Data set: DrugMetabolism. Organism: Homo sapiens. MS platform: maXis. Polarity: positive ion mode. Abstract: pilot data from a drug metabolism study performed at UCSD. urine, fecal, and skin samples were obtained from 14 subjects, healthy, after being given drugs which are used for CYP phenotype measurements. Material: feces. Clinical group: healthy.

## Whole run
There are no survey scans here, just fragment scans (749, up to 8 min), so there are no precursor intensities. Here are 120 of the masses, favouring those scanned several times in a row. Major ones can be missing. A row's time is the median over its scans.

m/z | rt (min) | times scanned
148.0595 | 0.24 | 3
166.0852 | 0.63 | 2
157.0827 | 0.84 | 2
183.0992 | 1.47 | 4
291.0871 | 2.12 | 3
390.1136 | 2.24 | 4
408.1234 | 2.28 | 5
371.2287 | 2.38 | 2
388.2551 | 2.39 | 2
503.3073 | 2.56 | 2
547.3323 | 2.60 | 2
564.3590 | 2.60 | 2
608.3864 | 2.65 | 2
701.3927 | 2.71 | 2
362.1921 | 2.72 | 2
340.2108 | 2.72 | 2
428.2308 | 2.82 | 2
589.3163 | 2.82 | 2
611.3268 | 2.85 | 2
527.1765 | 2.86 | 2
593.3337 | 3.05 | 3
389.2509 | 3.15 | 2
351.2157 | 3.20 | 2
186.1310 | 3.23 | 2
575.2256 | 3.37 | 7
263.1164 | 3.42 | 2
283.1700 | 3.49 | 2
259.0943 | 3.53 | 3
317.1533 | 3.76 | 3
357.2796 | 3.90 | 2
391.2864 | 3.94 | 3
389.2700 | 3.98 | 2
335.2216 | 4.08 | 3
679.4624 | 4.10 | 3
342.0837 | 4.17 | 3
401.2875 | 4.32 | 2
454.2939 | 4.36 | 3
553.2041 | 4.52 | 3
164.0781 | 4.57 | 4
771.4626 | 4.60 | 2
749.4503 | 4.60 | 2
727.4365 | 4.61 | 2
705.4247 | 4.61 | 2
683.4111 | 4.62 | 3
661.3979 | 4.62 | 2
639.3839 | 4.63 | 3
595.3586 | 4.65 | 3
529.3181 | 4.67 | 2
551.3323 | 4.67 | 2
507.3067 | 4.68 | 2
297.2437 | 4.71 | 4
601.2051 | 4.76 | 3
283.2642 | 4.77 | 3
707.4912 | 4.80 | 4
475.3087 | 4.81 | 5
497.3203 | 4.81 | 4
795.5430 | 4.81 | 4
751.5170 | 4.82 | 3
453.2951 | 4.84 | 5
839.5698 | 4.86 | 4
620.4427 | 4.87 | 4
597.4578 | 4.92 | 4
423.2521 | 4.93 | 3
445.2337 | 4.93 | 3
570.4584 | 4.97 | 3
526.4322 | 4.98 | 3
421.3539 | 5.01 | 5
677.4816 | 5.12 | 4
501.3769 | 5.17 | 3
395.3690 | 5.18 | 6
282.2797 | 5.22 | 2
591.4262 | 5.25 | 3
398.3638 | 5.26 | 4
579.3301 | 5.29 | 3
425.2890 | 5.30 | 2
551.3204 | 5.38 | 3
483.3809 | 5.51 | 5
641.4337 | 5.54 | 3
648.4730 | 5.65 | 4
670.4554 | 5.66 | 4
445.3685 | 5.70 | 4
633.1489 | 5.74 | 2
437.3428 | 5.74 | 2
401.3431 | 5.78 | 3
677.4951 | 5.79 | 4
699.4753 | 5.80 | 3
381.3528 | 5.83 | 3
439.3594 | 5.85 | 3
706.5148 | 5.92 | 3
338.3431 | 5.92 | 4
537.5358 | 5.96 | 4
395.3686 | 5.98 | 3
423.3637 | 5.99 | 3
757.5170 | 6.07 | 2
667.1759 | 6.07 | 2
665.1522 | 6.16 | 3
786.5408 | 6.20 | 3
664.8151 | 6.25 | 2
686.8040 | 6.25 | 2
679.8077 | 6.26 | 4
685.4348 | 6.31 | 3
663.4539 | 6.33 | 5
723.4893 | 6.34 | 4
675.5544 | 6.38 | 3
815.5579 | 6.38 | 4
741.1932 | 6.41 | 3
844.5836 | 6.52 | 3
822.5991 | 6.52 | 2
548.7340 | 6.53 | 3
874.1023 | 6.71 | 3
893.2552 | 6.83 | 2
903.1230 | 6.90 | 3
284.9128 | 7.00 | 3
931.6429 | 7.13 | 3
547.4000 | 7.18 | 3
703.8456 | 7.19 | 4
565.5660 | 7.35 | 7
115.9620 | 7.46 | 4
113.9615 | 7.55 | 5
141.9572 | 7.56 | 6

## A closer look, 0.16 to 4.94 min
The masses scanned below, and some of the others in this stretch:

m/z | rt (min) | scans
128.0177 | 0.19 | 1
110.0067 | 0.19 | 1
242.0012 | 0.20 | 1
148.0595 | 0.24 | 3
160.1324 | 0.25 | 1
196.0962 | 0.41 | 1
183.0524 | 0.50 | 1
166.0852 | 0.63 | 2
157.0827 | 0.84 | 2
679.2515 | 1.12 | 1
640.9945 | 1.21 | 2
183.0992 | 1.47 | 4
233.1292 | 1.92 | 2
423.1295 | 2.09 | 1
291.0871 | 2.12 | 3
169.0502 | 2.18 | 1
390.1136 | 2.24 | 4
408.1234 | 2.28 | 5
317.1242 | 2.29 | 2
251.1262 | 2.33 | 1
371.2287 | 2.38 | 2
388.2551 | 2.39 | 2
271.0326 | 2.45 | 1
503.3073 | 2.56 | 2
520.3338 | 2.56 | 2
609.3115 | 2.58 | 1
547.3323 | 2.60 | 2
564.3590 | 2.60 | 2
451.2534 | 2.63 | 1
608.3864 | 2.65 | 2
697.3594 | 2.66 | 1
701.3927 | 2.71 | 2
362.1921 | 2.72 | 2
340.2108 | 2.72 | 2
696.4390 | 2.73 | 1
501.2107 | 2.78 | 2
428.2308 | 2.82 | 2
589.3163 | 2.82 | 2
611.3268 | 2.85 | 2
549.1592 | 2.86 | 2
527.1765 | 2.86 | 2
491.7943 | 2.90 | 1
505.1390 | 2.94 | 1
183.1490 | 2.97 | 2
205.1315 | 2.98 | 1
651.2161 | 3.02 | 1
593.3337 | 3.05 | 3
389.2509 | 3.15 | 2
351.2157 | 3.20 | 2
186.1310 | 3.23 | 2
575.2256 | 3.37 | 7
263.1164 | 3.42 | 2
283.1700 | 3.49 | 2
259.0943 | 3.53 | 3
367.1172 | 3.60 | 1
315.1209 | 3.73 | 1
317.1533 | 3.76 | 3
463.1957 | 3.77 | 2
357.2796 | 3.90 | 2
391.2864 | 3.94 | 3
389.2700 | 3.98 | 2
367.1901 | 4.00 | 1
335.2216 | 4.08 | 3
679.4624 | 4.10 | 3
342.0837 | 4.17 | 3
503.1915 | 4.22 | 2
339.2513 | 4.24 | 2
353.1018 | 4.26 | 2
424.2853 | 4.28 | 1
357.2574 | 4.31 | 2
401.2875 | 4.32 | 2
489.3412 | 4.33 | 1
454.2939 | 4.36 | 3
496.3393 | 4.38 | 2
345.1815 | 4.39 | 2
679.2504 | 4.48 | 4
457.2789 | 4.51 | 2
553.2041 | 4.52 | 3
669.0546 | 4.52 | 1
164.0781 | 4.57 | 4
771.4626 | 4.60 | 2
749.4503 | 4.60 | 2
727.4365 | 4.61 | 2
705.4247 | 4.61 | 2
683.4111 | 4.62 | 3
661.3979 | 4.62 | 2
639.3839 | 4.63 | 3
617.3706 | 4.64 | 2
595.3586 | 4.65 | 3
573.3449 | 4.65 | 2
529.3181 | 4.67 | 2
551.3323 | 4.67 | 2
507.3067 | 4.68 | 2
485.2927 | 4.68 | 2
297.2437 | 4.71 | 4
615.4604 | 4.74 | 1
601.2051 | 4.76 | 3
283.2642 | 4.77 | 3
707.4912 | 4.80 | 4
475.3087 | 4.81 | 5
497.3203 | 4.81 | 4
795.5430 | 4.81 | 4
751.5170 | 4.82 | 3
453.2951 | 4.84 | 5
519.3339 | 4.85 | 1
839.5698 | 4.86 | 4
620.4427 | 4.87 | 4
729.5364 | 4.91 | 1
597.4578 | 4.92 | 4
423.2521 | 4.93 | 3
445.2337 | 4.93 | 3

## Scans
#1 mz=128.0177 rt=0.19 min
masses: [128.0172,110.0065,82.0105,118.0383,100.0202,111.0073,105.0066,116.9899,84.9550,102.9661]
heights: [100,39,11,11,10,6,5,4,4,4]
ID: Neutral losses: H2O to 110.0065. [M+H]+ of C5H5NOS; best candidate, uncertain: Pyrithione, On1ccccc1=S. Likely class: Pyridines and derivatives. A better scan would help confirm this.
Chance of each structure for C5H5NOS [M+H]+: Pyrithione, On1ccccc1=S 61%; something else 39%

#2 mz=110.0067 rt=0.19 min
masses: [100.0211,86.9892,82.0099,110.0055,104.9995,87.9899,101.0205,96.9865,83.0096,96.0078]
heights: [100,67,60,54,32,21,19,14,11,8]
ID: Elutes with scan 1, and together they fit one molecule, C5H5NOS, as [M+H]+ there and [M+H-H2O]+ here. The ion is then C5H4NS+.

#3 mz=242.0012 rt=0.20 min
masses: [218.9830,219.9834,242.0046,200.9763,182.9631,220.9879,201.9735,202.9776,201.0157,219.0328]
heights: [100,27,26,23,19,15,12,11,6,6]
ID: Reads as inorganic or metal-containing ion.

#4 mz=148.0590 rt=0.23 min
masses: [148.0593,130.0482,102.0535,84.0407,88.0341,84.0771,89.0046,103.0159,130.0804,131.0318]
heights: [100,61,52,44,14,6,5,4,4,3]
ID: Neutral losses: H2O to 130.0482, CH2O2 to 102.0535. Likely glutamic acid, NC(CCC(=O)O)C(=O)O (C5H9NO4, [M+H]+). Likely class: Carboxylic acids and derivatives. A better scan would help confirm this.
Chance of each structure for C5H9NO4 [M+H]+: glutamic acid, NC(CCC(=O)O)C(=O)O 81%; something else 19%

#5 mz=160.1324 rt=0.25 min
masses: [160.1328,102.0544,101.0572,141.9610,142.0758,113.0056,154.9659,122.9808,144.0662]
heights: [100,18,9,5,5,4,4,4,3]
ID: Best ion formula, uncertain: C8H18NO2+.

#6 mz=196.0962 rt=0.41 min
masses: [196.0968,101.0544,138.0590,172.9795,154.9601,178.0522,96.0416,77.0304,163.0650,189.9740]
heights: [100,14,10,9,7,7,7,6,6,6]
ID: Best ion formula, uncertain: C10H14NO3+. This spectrum alone may not be enough to confirm it.

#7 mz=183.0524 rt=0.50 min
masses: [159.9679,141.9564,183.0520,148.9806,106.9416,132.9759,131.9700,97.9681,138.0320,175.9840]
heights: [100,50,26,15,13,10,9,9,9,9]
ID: Reads as inorganic or metal-containing ion.

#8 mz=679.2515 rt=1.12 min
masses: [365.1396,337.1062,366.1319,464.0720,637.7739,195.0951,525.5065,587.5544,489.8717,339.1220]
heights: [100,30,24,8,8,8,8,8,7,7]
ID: Candidate ion formulas, none certain: C40H39O10+, score 0.20. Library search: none.

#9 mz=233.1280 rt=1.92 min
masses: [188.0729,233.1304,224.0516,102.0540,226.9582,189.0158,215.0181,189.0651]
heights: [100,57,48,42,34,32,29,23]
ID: The ion is C13H17N2O2+. A better scan would help confirm this.

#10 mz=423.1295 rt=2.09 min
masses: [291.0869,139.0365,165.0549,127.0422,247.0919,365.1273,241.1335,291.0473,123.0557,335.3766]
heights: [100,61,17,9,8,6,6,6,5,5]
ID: Neutral losses: C5H8O4 to 291.0869. Tentatively Oc1ccc(C2Oc3cc(OC4OCC(O)C(O)C4O)cc(O)c3CC2O)cc1O or a related isomer (C20H22O10, [M+H]+). Likely class: Flavonoids.
Chance of each structure for C20H22O10 [M+H]+: Oc1ccc(C2Oc3cc(OC4OCC(O)C(O)C4O)cc(O)c3CC2O)cc1O 23%; OCC1OC(Oc2cc(O)c3c(c2)OC(c2ccc(O)c(O)c2)C(O)C3)C(O)C1O 17%; something else 60%

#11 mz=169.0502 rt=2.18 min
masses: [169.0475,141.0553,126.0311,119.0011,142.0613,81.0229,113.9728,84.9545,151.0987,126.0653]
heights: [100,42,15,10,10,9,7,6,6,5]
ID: Neutral losses: CO to 141.0553. [M+H]+ of C8H8O4; best candidate, uncertain: 2,6-Dimethoxyquinone, COC1=CC(=O)C=C(OC)C1=O. Likely class: Organooxygen compounds. A better scan would help confirm this.
Chance of each structure for C8H8O4 [M+H]+: 2,6-Dimethoxyquinone, COC1=CC(=O)C=C(OC)C1=O 68%; 2,5-Dimethoxy-1,4-benzoquinone, COC1=CC(=O)C(OC)=CC1=O 7%; 3,5-dimethoxycyclohexa-3,5-diene-1,2-dione, COC1=CC(=O)C(=O)C(OC)=C1 3%; 4,5-dimethoxycyclohexa-3,5-diene-1,2-dione, COC1=CC(=O)C(=O)C=C1OC 3%; something else 19%

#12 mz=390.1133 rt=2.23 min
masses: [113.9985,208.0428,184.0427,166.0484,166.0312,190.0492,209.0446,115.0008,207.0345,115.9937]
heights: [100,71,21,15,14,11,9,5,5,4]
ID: The ion is C18H20N3O5S+. Likely class: Lactams.

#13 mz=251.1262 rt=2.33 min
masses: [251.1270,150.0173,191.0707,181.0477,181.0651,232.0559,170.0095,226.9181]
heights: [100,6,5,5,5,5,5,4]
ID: The ion is C12H20NaO4+. This ion alone may not settle the call.

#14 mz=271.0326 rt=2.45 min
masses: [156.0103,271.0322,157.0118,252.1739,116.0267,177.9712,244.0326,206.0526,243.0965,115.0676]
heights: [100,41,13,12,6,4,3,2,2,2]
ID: Likely sulfamethizole, Cc1nnc(NS(=O)(=O)c2ccc(N)cc2)s1 (C9H10N4O2S2, [M+H]+). A better scan would help confirm this.
Chance of each structure for C9H10N4O2S2 [M+H]+: sulfamethizole, Cc1nnc(NS(=O)(=O)c2ccc(N)cc2)s1 76%; something else 24%

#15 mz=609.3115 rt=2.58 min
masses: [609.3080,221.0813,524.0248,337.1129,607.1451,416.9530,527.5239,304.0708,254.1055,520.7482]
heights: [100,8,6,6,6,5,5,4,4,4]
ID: Best ion formula, uncertain: C26H50NaO14+. This ion alone may not settle the call.

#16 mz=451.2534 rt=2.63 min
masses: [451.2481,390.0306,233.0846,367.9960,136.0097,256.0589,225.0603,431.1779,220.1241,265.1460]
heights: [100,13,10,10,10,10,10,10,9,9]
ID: Best ion formula, uncertain: C20H36N4NaO6+. This ion alone may not settle the call.

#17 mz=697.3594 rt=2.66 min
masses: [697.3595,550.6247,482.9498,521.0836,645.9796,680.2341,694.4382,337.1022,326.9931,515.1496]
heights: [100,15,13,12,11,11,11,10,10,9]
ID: Best ion formula, uncertain: C30H58NaO16+. This ion alone may not settle the call.

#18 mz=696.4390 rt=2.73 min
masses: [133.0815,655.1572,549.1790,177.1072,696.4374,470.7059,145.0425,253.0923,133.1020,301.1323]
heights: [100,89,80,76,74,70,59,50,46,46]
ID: Best ion formula, uncertain: C30H66NO16+. A better scan would help confirm this. Much of the strong signal is not assigned to this ion.

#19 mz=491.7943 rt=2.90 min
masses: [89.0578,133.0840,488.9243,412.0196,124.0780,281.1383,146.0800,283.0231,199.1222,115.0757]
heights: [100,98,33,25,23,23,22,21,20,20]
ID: Low-mass fragments fit 146.0800 C6H12NO3+, 89.0578 C4H9O2+. Commonly read as 89.0578 (polyethylene glycol unit), though other structures fit. No formula scored well. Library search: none.

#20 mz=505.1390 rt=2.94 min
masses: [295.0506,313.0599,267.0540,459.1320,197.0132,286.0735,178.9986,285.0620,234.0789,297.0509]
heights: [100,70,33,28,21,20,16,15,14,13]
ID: Neutral losses: CH2O2 to 459.1320. Candidate ion formulas, none certain: C30H21N2O6+, score 0.21. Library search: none.

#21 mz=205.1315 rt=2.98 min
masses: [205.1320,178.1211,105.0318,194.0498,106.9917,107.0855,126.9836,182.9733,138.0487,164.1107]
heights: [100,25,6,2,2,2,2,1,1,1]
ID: Neutral losses: HCN to 178.1211. The ion is C10H18N2NaO+. A better scan would help confirm this.

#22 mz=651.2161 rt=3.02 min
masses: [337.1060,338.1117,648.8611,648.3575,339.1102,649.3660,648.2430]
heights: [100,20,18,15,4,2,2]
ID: Best ion formula, uncertain: C36H36NaO10+.

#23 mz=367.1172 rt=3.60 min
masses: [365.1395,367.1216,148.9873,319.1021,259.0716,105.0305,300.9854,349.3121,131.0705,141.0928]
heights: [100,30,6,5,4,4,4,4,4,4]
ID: Best ion formula, uncertain: C19H20NaO6+. This ion alone may not settle the call. Much of the strong signal is not assigned to this ion.

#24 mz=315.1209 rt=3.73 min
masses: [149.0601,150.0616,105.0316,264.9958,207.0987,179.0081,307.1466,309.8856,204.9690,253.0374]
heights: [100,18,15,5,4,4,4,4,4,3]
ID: Likely Diethylene glycol dibenzoate, O=C(OCCOCCOC(=O)c1ccccc1)c1ccccc1 (C18H18O5, [M+H]+). A better scan would help confirm this.
Chance of each structure for C18H18O5 [M+H]+: Diethylene glycol dibenzoate, O=C(OCCOCCOC(=O)c1ccccc1)c1ccccc1 90%; something else 10%

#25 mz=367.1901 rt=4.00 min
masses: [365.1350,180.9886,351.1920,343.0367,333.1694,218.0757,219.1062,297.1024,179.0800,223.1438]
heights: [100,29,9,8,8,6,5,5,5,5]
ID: Best ion formula, uncertain: C16H32O7P+. A better scan would help confirm this. Much of the strong signal is not assigned to this ion.

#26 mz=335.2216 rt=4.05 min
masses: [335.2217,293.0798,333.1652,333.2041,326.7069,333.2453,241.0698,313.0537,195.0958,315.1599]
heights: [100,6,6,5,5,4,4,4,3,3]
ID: Best ion formula, uncertain: C18H32NaO4+. A better scan would help confirm this.

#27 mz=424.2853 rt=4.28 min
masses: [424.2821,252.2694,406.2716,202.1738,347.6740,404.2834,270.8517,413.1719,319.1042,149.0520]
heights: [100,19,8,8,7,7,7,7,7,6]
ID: Neutral losses: H2O to 406.2716. No formula scored well. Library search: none.

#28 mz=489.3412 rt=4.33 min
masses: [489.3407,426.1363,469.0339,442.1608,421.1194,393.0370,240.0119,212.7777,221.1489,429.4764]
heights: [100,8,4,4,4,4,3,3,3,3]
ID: Best ion formula, uncertain: C26H49O8+. This ion alone may not settle the call.

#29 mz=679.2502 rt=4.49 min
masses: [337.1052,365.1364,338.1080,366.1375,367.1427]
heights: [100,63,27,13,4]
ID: Best ion formula, uncertain: C38H40NaO10+. This ion alone may not settle the call.

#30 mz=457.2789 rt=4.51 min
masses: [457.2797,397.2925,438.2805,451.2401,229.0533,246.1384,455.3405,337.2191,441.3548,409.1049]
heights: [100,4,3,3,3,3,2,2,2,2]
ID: Best ion formula, uncertain: C22H42NaO8+. This ion alone may not settle the call.

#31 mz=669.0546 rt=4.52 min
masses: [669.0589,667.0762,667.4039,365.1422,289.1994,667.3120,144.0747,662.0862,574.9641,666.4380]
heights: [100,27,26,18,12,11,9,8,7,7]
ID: Low-mass fragments fit 144.0747 C5H10N3O2+. No formula scored well. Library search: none.

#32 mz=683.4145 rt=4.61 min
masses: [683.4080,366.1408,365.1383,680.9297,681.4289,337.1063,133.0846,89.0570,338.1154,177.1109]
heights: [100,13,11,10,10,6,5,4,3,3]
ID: No formula scored well. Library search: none.

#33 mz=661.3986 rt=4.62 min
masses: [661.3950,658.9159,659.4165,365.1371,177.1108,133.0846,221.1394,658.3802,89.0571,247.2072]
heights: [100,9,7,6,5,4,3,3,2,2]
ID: Best ion formula, uncertain: C30H61O15+.

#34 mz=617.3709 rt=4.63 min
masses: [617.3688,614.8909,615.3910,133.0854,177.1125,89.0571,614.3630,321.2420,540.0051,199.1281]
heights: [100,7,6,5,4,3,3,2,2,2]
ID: Best ion formula, uncertain: C28H57O14+. A better scan would help confirm this.

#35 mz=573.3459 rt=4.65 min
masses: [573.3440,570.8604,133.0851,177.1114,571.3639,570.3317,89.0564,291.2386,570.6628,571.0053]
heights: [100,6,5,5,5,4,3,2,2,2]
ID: No formula scored well. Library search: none.

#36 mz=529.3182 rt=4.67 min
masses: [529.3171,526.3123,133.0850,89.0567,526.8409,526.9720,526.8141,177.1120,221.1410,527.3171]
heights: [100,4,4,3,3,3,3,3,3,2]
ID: No formula scored well. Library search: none.

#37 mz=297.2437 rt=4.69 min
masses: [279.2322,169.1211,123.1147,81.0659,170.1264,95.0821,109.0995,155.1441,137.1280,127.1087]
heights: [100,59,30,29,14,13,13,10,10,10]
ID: Neutral losses: H2O to 279.2322. The ion is C18H33O3+. A better scan would help confirm this.

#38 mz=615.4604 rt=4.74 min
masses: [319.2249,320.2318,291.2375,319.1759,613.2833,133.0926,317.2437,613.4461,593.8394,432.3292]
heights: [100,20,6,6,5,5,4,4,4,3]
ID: The ion is C36H64NaO6+. A better scan would help confirm this.

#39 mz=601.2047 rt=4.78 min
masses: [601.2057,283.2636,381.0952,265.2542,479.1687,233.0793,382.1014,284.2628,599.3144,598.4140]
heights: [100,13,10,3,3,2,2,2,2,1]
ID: Candidate ion formulas, none certain: C27H38O13P+, score 0.12. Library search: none.

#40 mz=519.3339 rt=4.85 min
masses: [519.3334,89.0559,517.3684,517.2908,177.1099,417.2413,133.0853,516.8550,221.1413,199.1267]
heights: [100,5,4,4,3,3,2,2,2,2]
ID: No formula scored well. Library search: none.

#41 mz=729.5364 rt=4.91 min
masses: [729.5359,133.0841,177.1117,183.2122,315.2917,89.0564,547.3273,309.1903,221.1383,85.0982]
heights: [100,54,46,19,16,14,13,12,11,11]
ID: Likely formula C37H76O13 ([M+H]+, ion C37H77O13+). A better scan would help confirm this.
Chance of each structure for C37H76O13 [M+H]+: CCCCCCCCCCCCCOCCOCCOCCOCCOCCOCCOCCOCCOCCOCCOCCOCCO 21%; something else 79%

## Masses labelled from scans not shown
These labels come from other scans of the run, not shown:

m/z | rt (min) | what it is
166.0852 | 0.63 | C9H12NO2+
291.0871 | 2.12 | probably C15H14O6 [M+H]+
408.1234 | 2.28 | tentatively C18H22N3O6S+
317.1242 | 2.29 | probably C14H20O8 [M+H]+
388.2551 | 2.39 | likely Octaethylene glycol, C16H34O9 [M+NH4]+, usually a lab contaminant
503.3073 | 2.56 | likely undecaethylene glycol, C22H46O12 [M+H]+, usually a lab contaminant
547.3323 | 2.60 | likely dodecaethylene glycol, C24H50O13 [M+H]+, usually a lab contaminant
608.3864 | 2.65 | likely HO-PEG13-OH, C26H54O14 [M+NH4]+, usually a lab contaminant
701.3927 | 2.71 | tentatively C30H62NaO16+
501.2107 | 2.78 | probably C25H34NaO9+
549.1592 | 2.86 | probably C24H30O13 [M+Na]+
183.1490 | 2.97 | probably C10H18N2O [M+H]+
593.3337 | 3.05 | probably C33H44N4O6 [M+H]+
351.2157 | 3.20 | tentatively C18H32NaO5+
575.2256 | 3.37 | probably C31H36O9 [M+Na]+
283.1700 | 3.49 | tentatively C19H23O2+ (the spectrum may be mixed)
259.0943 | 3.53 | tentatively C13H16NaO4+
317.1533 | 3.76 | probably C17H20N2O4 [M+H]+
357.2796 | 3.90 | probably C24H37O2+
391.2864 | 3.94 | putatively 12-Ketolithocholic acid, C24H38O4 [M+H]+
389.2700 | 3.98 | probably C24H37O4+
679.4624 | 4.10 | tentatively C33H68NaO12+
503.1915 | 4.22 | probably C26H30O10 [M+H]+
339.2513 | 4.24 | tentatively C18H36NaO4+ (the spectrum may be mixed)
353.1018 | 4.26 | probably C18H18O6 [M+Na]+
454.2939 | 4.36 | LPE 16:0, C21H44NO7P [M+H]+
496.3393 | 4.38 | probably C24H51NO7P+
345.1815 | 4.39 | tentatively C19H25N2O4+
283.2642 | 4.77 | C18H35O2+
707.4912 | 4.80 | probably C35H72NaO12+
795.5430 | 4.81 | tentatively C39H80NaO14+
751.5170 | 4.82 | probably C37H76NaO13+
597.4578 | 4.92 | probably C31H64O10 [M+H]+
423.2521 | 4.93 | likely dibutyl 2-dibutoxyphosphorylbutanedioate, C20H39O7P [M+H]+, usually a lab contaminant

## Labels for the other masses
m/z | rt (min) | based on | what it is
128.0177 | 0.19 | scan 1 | tentatively Pyrithione, C5H5NOS [M+H]+
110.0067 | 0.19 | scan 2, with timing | probably [M+H-H2O]+ of the molecule that gives 128.0177 (tentatively Pyrithione)
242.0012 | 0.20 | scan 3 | probably an inorganic or metal-containing ion
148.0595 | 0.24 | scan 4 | likely glutamic acid, C5H9NO4 [M+H]+
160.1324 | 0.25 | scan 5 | tentatively C8H18NO2+
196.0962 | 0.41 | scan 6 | tentatively C10H14NO3+
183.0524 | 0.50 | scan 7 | probably an inorganic or metal-containing ion
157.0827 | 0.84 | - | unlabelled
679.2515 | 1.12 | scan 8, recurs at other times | unlabelled (perhaps background, or a peak's tail)
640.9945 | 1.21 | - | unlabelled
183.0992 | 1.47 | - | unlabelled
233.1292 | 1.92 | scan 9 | probably C13H17N2O2+
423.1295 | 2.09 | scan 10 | tentatively Oc1ccc(C2Oc3cc(OC4OCC(O)C(O)C4O)cc(O)c3CC2O)cc1O or an isomer, C20H22O10 [M+H]+
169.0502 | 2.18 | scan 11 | tentatively 2,6-Dimethoxyquinone, C8H8O4 [M+H]+
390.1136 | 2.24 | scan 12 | C18H20N3O5S+
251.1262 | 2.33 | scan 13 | probably C12H20NaO4+
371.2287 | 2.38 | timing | probably [M+H]+ of the molecule that gives 388.2551 (likely Octaethylene glycol), usually a lab contaminant
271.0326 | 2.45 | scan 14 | likely sulfamethizole, C9H10N4O2S2 [M+H]+, often an added standard
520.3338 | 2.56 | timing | probably [M+NH4]+ of the molecule that gives 503.3073 (likely undecaethylene glycol), usually a lab contaminant
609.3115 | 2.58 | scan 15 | tentatively C26H50NaO14+
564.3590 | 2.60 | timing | probably [M+NH4]+ of the molecule that gives 547.3323 (likely dodecaethylene glycol), usually a lab contaminant
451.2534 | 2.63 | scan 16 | tentatively C20H36N4NaO6+
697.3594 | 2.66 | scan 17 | tentatively C30H58NaO16+
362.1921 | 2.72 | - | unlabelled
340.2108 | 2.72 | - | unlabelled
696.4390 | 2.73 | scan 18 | tentatively C30H66NO16+ (the spectrum may be mixed), in a PEG-type series, so probably a contaminant
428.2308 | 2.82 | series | likely an ethoxylated polymer, in a series 44.026 Da apart in neutral mass
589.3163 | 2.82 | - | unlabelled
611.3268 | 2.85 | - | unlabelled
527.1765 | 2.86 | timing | probably [M+H]+ of the molecule that gives 549.1592 (C24H30O13)
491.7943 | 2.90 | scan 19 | unlabelled
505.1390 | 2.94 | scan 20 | unlabelled
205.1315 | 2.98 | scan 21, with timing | probably [M+Na]+ of the molecule that gives 183.1490 (C10H18N2O)
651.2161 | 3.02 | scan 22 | tentatively C36H36NaO10+
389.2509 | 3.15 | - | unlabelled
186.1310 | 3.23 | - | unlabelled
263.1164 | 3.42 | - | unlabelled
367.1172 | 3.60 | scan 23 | tentatively C19H20NaO6+ (the spectrum may be mixed)
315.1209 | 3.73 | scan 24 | likely Diethylene glycol dibenzoate, C18H18O5 [M+H]+, usually a lab contaminant
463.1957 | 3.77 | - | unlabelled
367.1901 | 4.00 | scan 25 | tentatively C16H32O7P+ (the spectrum may be mixed)
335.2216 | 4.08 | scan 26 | tentatively C18H32NaO4+
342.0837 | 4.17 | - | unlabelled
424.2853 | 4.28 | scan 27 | unlabelled
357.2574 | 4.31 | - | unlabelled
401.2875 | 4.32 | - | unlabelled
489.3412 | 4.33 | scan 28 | tentatively C26H49O8+
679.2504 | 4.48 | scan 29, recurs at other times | tentatively C38H40NaO10+ (perhaps background, or a peak's tail)
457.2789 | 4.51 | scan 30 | tentatively C22H42NaO8+
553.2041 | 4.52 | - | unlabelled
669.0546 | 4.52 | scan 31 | unlabelled
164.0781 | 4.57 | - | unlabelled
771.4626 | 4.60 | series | likely an ethoxylated polymer, in a series 44.026 Da apart in neutral mass
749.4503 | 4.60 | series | likely an ethoxylated polymer, in a series 44.026 Da apart in neutral mass
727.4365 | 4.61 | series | likely an ethoxylated polymer, in a series 44.026 Da apart in neutral mass
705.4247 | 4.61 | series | likely an ethoxylated polymer, in a series 44.026 Da apart in neutral mass
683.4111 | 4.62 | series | likely an ethoxylated polymer, in a series 44.026 Da apart in neutral mass
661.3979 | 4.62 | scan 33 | tentatively C30H61O15+, in a PEG-type series, so probably a contaminant
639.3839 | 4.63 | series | likely an ethoxylated polymer, in a series 44.026 Da apart in neutral mass
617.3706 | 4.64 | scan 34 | tentatively C28H57O14+, in a PEG-type series, so probably a contaminant
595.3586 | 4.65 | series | likely an ethoxylated polymer, in a series 44.026 Da apart in neutral mass
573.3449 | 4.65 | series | likely an ethoxylated polymer, in a series 44.026 Da apart in neutral mass
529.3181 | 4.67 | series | likely an ethoxylated polymer, in a series 44.026 Da apart in neutral mass
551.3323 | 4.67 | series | likely an ethoxylated polymer, in a series 44.026 Da apart in neutral mass
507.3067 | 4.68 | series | likely an ethoxylated polymer, in a series 44.026 Da apart in neutral mass
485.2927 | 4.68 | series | likely an ethoxylated polymer, in a series 44.026 Da apart in neutral mass
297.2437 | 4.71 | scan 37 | probably C18H33O3+
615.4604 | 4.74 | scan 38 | probably C36H64NaO6+
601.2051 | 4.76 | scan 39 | unlabelled
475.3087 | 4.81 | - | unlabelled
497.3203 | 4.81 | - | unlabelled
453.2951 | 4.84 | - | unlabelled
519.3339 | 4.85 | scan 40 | unlabelled
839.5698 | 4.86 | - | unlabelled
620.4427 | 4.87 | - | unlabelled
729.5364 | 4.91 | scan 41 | probably C37H76O13 [M+H]+
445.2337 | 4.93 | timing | probably [M+Na]+ of the molecule that gives 423.2521 (likely dibutyl 2-dibutoxyphosphorylbutanedioate), usually a lab contaminant

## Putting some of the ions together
- At 0.19 min, 2 masses probably come from one molecule, tentatively Pyrithione (C5H5NOS): 128.0177 [M+H]+ and 110.0067 [M+H-H2O]+.
- At 2.39 min, 2 masses probably come from one molecule, likely Octaethylene glycol (C16H34O9), usually a lab contaminant: 388.2551 [M+NH4]+ and 371.2287 [M+H]+.
- At 2.56 min, 2 masses probably come from one molecule, likely undecaethylene glycol (C22H46O12), usually a lab contaminant: 503.3073 [M+H]+ and 520.3338 [M+NH4]+.
- At 2.60 min, 2 masses probably come from one molecule, likely dodecaethylene glycol (C24H50O13), usually a lab contaminant: 547.3323 [M+H]+ and 564.3590 [M+NH4]+.
- At 2.86 min, 2 masses probably come from one molecule, C24H30O13: 549.1592 [M+Na]+ and 527.1765 [M+H]+.
- At 2.97 min, 2 masses probably come from one molecule, C10H18N2O: 183.1490 [M+H]+ and 205.1315 [M+Na]+.
- At 4.93 min, 2 masses probably come from one molecule, likely dibutyl 2-dibutoxyphosphorylbutanedioate (C20H39O7P), usually a lab contaminant: 423.2521 [M+H]+ and 445.2337 [M+Na]+.